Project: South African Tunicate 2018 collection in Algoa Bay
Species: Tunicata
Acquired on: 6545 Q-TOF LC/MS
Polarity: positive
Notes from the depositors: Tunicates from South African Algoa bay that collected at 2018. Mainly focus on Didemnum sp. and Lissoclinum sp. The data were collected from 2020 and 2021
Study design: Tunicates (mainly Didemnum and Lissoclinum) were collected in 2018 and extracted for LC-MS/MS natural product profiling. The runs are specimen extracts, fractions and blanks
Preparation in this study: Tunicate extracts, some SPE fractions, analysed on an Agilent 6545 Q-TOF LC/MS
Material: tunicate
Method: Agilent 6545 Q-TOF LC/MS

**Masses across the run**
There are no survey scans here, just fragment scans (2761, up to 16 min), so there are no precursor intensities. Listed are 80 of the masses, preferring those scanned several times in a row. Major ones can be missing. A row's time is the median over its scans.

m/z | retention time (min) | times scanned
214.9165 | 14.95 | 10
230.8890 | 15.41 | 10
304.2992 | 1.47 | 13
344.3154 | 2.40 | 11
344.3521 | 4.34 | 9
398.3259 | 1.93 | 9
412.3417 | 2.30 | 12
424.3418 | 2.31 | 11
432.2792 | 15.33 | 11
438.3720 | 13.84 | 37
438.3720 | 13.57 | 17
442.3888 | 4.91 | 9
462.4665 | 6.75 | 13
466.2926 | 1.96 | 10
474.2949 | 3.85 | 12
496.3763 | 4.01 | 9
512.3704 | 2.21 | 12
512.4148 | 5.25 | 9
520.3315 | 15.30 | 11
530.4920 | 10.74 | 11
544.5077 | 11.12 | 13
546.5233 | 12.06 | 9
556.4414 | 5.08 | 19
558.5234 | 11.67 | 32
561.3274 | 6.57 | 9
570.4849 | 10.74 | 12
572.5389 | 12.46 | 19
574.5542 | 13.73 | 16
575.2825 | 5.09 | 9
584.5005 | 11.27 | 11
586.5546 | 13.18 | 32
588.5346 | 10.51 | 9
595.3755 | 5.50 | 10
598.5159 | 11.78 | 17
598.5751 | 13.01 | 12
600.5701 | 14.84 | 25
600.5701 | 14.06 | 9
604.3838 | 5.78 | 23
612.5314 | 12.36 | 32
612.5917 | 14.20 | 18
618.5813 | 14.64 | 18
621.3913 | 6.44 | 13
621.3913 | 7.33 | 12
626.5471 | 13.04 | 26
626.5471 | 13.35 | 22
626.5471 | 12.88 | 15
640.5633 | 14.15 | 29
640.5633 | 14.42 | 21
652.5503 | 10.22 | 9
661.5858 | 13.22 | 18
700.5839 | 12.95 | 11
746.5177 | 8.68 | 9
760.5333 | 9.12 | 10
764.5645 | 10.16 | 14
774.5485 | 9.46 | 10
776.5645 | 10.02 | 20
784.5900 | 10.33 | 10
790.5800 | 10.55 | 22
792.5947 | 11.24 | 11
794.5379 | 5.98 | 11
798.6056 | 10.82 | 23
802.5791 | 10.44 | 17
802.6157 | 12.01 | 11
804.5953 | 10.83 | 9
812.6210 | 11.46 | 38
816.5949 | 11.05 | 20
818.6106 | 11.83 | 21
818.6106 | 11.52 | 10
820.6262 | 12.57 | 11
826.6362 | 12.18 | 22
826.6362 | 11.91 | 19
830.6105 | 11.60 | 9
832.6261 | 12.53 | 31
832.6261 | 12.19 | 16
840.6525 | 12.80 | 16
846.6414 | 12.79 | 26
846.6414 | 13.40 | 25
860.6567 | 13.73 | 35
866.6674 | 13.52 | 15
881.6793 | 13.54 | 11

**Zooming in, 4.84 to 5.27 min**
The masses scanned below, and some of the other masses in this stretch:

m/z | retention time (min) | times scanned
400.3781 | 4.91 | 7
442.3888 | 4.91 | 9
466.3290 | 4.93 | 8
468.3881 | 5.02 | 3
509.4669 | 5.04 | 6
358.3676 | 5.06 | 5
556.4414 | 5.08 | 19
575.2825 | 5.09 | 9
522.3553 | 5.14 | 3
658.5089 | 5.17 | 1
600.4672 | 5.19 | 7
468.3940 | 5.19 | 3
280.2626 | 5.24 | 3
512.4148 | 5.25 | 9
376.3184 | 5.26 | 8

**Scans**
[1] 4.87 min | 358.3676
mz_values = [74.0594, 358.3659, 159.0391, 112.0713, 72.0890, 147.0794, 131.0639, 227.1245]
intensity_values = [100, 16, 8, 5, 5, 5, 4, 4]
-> Tentative composition C22H48NO2+. Confidence 0.77.
Annotated peaks:
74.0594 C3H8NO+
358.3659 C22H48NO2+ (precursor)

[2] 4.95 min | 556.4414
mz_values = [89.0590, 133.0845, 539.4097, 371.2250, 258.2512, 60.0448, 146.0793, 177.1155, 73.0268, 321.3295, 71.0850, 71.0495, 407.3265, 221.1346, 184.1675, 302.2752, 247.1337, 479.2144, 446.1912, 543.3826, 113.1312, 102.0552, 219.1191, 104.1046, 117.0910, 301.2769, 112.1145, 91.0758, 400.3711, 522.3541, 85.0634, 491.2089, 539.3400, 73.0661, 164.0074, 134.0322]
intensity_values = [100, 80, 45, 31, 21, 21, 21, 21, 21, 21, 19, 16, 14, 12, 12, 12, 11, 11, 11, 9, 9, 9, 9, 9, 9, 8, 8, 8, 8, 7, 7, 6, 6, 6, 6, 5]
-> Ion formula C28H62NO9+; adduct and structure open. Confidence 0.91. Class: Organooxygen compounds.
Annotated peaks:
71.0495 C4H7O+
71.0850 C5H11+
89.0590 C4H9O2+
91.0758 C4H11O2+
113.1312 C8H17+
117.0910 C6H13O2+
133.0845 C6H13O3+
371.2250 C16H35O9+

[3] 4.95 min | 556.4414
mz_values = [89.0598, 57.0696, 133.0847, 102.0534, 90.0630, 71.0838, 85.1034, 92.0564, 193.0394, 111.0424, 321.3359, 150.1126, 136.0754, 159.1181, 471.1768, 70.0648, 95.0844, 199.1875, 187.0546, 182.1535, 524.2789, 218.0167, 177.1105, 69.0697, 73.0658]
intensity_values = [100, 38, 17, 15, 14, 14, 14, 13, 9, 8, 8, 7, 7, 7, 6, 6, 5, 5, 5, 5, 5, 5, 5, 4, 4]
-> Likely formula C28H58O9 ([M+NH4]+, ion C28H62NO9+). Confidence 0.98. Class: Organooxygen compounds.
Candidates for C28H58O9 [M+NH4]+, with the chance of each:
Octaethylene glycol monododecyl ether, CCCCCCCCCCCCOCCOCCOCCOCCOCCOCCOCCOCCO (49%)
CCCCCCOCCOCCOCCOCCOCCOCCOCCOCCOCCCCCC (5%)
none of these (46%)
Annotated peaks:
57.0696 C4H9+
69.0697 C5H9+
89.0598 C4H9O2+
95.0844 C7H11+
133.0847 C6H13O3+
150.1126 C6H16NO3+
177.1105 C8H17O4+
182.1535 C11H20NO+

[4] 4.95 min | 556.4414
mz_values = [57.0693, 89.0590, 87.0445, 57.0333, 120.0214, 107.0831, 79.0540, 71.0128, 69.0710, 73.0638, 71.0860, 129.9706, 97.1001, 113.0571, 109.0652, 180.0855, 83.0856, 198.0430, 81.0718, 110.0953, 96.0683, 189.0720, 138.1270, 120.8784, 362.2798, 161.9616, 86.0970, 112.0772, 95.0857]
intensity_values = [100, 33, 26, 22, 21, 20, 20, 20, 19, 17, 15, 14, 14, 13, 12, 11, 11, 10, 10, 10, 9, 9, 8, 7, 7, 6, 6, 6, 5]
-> Likely formula C28H58O9 ([M+NH4]+, ion C28H62NO9+). Confidence 0.81.
Candidates for C28H58O9 [M+NH4]+, with the chance of each:
Octaethylene glycol monododecyl ether, CCCCCCCCCCCCOCCOCCOCCOCCOCCOCCOCCOCCO (49%)
none of these (51%)
Annotated peaks:
57.0333 C3H5O+
57.0693 C4H9+
71.0128 C3H3O2+
71.0860 C5H11+
73.0638 C4H9O+
79.0540 C6H7+
83.0856 C6H11+
87.0445 C4H7O2+
89.0590 C4H9O2+
95.0857 C7H11+
97.1001 C7H13+
109.0652 C7H9O+
180.0855 C6H14NO5+

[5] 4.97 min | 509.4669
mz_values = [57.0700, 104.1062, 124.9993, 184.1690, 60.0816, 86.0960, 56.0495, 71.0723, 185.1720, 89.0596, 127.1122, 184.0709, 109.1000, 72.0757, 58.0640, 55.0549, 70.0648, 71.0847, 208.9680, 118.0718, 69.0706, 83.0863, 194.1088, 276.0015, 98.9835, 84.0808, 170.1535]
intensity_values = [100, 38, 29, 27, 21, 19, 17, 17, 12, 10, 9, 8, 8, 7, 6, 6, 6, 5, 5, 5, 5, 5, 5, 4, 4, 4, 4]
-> Tentative formulas, best first: C31H61N2O3+ 0.47. Fragments with one fitting formula: 109.1000 C8H13+, 104.1062 C5H14NO+, 89.0596 C4H9O2+, 86.0960 C5H12N+, 71.0847 C5H11+, 70.0648 C4H8N+, 58.0640 C3H8N+, 57.0700 C4H9+, 56.0495 C3H6N+.

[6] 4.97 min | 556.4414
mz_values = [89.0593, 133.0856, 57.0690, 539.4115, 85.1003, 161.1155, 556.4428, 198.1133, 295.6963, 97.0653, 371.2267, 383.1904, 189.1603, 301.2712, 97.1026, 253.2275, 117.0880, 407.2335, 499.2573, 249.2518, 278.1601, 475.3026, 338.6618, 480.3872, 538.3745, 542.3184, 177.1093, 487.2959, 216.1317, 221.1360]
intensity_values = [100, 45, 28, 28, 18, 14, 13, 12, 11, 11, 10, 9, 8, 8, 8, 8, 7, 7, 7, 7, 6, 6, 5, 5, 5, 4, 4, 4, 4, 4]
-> Likely formula C28H58O9 ([M+NH4]+, ion C28H62NO9+). Confidence 0.90. Class: Organooxygen compounds.
Candidates for C28H58O9 [M+NH4]+, with the chance of each:
Octaethylene glycol monododecyl ether, CCCCCCCCCCCCOCCOCCOCCOCCOCCOCCOCCOCCO (49%)
CCCCCCOCCOCCOCCOCCOCCOCCOCCOCCOCCCCCC (9%)
none of these (42%)
Annotated peaks:
57.0690 C4H9+
85.1003 C6H13+
89.0593 C4H9O2+
97.0653 C6H9O+
133.0856 C6H13O3+
278.1601 C12H24NO6+
301.2712 C18H37O3+
371.2267 C16H35O9+
480.3872 C25H54NO7+ (loss of C3H8O2)
539.4115 C28H59O9+ (loss of NH3)
556.4428 C28H62NO9+ (precursor)

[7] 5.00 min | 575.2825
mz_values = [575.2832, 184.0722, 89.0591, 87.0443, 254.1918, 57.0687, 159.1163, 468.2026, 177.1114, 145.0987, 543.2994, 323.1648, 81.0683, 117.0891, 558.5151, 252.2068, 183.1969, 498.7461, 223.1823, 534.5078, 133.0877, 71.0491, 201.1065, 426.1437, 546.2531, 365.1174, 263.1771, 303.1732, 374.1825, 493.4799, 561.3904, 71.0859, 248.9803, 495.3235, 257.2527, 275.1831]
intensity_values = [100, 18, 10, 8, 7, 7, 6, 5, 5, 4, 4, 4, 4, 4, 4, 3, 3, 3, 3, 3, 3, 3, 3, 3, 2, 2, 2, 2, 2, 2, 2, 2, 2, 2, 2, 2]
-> Fragments with one fitting formula: 159.1163 C12H15+, 89.0591 C4H9O2+, 87.0443 C4H7O2+, 71.0859 C5H11+, 71.0491 C4H7O+.

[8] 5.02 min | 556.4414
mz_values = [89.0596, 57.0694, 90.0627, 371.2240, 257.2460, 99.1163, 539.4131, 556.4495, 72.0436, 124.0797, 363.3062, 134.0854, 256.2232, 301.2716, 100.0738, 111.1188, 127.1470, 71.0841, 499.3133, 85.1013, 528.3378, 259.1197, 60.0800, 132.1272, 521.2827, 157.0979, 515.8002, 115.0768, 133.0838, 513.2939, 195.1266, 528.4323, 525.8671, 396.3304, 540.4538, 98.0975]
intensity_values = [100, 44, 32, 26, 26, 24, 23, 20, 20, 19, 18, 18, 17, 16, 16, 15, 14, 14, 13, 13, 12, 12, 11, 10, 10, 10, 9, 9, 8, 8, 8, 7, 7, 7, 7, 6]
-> Likely formula C28H58O9 ([M+NH4]+, ion C28H62NO9+). Confidence 0.95. Class: Organooxygen compounds.
Candidates for C28H58O9 [M+NH4]+, with the chance of each:
Octaethylene glycol monododecyl ether, CCCCCCCCCCCCOCCOCCOCCOCCOCCOCCOCCOCCO (49%)
CCCCCCOCCOCCOCCOCCOCCOCCOCCOCCOCCCCCC (6%)
CCCCCCCOCCOCCOCCOCCOCCOCCOCCOCCOCCCCC (4%)
none of these (41%)
Annotated peaks:
57.0694 C4H9+
85.1013 C6H13+
89.0596 C4H9O2+
99.1163 C7H15+
127.1470 C9H19+
257.2460 C16H33O2+
301.2716 C18H37O3+
371.2240 C16H35O9+
539.4131 C28H59O9+ (loss of NH3)

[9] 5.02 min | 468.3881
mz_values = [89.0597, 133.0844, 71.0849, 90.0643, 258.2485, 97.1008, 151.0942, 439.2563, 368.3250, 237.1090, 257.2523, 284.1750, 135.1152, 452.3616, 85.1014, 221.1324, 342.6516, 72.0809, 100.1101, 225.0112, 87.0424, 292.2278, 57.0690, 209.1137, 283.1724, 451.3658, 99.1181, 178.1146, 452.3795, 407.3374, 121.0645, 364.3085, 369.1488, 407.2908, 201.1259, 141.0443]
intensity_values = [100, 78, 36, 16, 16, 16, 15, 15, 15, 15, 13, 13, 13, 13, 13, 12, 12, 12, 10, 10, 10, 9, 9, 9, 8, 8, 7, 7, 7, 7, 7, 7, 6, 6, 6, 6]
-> Likely formula C24H50O7 ([M+NH4]+, ion C24H54NO7+). Confidence 0.75. Class: Organooxygen compounds.
Candidates for C24H50O7 [M+NH4]+, with the chance of each:
Hexaethylene glycol monododecyl ether, CCCCCCCCCCCCOCCOCCOCCOCCOCCOCCO (38%)
none of these (62%)
Annotated peaks:
57.0690 C4H9+
71.0849 C5H11+
85.1014 C6H13+
97.1008 C7H13+
121.0645 C8H9O+
201.1259 C14H17O+
283.1724 C12H27O7+
407.3374 C22H47O6+ (loss of C2H7NO)

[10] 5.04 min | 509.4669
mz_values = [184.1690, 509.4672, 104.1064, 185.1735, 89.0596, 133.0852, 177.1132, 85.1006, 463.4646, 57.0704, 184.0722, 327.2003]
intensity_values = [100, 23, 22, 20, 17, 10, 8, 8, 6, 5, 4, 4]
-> Fragments with one fitting formula: 104.1064 C5H14NO+, 89.0596 C4H9O2+, 85.1006 C6H13+, 57.0704 C4H9+.

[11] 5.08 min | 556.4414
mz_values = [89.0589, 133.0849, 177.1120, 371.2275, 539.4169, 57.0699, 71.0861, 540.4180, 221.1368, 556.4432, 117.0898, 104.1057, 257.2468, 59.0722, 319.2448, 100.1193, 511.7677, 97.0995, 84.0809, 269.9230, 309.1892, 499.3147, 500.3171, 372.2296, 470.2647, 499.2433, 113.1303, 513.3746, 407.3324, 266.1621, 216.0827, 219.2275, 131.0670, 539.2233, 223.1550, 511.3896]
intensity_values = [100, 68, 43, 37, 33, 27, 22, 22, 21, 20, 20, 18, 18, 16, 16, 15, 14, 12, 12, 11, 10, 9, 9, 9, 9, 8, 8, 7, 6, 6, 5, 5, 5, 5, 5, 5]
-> Likely formula C28H58O9 ([M+NH4]+, ion C28H62NO9+). Confidence 1.00. Class: Organooxygen compounds.
Candidates for C28H58O9 [M+NH4]+, with the chance of each:
Octaethylene glycol monododecyl ether, CCCCCCCCCCCCOCCOCCOCCOCCOCCOCCOCCOCCO (49%)
CCCCCCOCCOCCOCCOCCOCCOCCOCCOCCOCCCCCC (3%)
none of these (48%)
Annotated peaks:
57.0699 C4H9+
71.0861 C5H11+
89.0589 C4H9O2+
117.0898 C6H13O2+
133.0849 C6H13O3+
177.1120 C8H17O4+
221.1368 C10H21O5+
257.2468 C16H33O2+
371.2275 C16H35O9+
556.4432 C28H62NO9+ (precursor)

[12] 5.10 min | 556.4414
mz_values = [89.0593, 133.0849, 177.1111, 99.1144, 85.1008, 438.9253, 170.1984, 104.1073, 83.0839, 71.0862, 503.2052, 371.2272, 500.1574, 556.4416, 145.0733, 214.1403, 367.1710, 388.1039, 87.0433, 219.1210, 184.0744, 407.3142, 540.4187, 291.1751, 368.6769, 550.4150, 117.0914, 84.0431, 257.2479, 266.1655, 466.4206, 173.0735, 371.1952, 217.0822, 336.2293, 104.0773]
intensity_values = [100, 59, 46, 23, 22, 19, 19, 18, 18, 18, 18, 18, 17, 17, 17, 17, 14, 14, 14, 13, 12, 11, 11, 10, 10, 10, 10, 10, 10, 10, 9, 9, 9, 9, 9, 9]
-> Likely formula C28H58O9 ([M+NH4]+, ion C28H62NO9+). Confidence 0.91. Class: Organooxygen compounds.
Candidates for C28H58O9 [M+NH4]+, with the chance of each:
Octaethylene glycol monododecyl ether, CCCCCCCCCCCCOCCOCCOCCOCCOCCOCCOCCOCCO (49%)
CCCCCCOCCOCCOCCOCCOCCOCCOCCOCCOCCCCCC (4%)
none of these (47%)
Annotated peaks:
71.0862 C5H11+
85.1008 C6H13+
87.0433 C4H7O2+
89.0593 C4H9O2+
117.0914 C6H13O2+
133.0849 C6H13O3+
177.1111 C8H17O4+
219.1210 C10H19O5+
257.2479 C16H33O2+
371.2272 C16H35O9+
556.4416 C28H62NO9+ (precursor)

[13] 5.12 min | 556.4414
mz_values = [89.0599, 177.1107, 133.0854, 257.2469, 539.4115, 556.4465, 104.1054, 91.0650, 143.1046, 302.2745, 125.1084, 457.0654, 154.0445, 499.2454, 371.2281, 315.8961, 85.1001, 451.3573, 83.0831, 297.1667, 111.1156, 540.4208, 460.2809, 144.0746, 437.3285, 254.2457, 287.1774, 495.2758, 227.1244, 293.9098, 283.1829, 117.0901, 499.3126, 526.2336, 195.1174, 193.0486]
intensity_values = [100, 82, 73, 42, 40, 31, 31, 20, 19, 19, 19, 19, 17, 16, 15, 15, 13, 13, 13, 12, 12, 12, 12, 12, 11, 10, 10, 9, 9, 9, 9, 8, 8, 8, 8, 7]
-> Likely formula C28H58O9 ([M+NH4]+, ion C28H62NO9+). Confidence 0.96. Class: Organooxygen compounds.
Candidates for C28H58O9 [M+NH4]+, with the chance of each:
Octaethylene glycol monododecyl ether, CCCCCCCCCCCCOCCOCCOCCOCCOCCOCCOCCOCCO (49%)
none of these (51%)
Annotated peaks:
85.1001 C6H13+
89.0599 C4H9O2+
111.1156 C8H15+
117.0901 C6H13O2+
133.0854 C6H13O3+
177.1107 C8H17O4+
254.2457 C16H32NO+
257.2469 C16H33O2+
371.2281 C16H35O9+
539.4115 C28H59O9+ (loss of NH3)

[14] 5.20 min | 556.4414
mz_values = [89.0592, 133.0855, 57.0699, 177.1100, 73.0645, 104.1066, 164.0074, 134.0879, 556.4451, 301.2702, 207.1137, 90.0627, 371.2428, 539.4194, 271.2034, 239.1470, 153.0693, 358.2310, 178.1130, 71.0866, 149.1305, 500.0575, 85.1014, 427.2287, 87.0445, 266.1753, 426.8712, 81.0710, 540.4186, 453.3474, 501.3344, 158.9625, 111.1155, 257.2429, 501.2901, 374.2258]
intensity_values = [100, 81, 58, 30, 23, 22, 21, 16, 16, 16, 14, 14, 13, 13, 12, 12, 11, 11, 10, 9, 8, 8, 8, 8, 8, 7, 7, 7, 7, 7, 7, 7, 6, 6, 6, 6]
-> Ion formula C28H62NO9+; adduct and structure open. Confidence 0.99. Class: Organooxygen compounds.
Annotated peaks:
57.0699 C4H9+
73.0645 C4H9O+
85.1014 C6H13+
87.0445 C4H7O2+
89.0592 C4H9O2+
111.1155 C8H15+
133.0855 C6H13O3+
153.0693 C12H9+
239.1470 C10H23O6+
266.1753 C15H24NO3+
271.2034 C19H27O+
556.4451 C28H62NO9+ (precursor)

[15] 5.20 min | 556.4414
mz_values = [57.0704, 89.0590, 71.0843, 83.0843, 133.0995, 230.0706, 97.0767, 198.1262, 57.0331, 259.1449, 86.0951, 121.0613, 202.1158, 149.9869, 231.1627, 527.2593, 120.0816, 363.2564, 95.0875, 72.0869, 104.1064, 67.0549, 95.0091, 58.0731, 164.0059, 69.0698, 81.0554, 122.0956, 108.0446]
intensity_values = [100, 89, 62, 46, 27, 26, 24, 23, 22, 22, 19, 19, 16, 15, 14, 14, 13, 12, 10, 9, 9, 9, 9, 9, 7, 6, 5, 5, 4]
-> Ion formula C28H62NO9+; adduct and structure open. Confidence 0.96. Class: Organooxygen compounds.
Annotated peaks:
57.0331 C3H5O+
57.0704 C4H9+
67.0549 C5H7+
69.0698 C5H9+
71.0843 C5H11+
83.0843 C6H11+
89.0590 C4H9O2+
198.1262 C14H16N+

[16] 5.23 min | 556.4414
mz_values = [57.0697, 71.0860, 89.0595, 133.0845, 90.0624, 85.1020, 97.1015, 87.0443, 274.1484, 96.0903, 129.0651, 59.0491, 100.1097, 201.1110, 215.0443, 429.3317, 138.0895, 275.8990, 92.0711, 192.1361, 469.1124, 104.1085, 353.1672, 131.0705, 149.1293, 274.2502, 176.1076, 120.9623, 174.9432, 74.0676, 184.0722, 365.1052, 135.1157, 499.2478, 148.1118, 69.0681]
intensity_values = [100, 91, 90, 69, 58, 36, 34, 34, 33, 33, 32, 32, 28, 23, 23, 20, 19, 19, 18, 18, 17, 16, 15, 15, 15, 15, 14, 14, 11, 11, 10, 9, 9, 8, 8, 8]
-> Likely formula C28H58O9 ([M+NH4]+, ion C28H62NO9+). Confidence 0.93. Class: Organooxygen compounds.
Candidates for C28H58O9 [M+NH4]+, with the chance of each:
Octaethylene glycol monododecyl ether, CCCCCCCCCCCCOCCOCCOCCOCCOCCOCCOCCOCCO (49%)
none of these (51%)
Annotated peaks:
57.0697 C4H9+
59.0491 C3H7O+
71.0860 C5H11+
87.0443 C4H7O2+
89.0595 C4H9O2+
97.1015 C7H13+
131.0705 C6H11O3+
133.0845 C6H13O3+
135.1157 C10H15+
201.1110 C10H17O4+

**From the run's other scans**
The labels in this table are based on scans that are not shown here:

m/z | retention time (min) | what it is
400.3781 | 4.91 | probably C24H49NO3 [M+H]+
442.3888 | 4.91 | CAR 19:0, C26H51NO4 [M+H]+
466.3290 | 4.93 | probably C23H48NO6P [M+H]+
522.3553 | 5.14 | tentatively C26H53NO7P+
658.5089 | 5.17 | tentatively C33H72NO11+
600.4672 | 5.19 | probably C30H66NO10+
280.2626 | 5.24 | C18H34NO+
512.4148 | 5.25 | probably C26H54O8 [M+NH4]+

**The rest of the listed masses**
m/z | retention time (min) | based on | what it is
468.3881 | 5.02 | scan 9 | probably C24H50O7 [M+NH4]+
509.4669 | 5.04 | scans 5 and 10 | unknown
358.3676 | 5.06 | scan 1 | tentatively C22H48NO2+
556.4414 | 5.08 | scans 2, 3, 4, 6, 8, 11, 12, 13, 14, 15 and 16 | probably C28H58O9 [M+NH4]+
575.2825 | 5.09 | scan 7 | unknown
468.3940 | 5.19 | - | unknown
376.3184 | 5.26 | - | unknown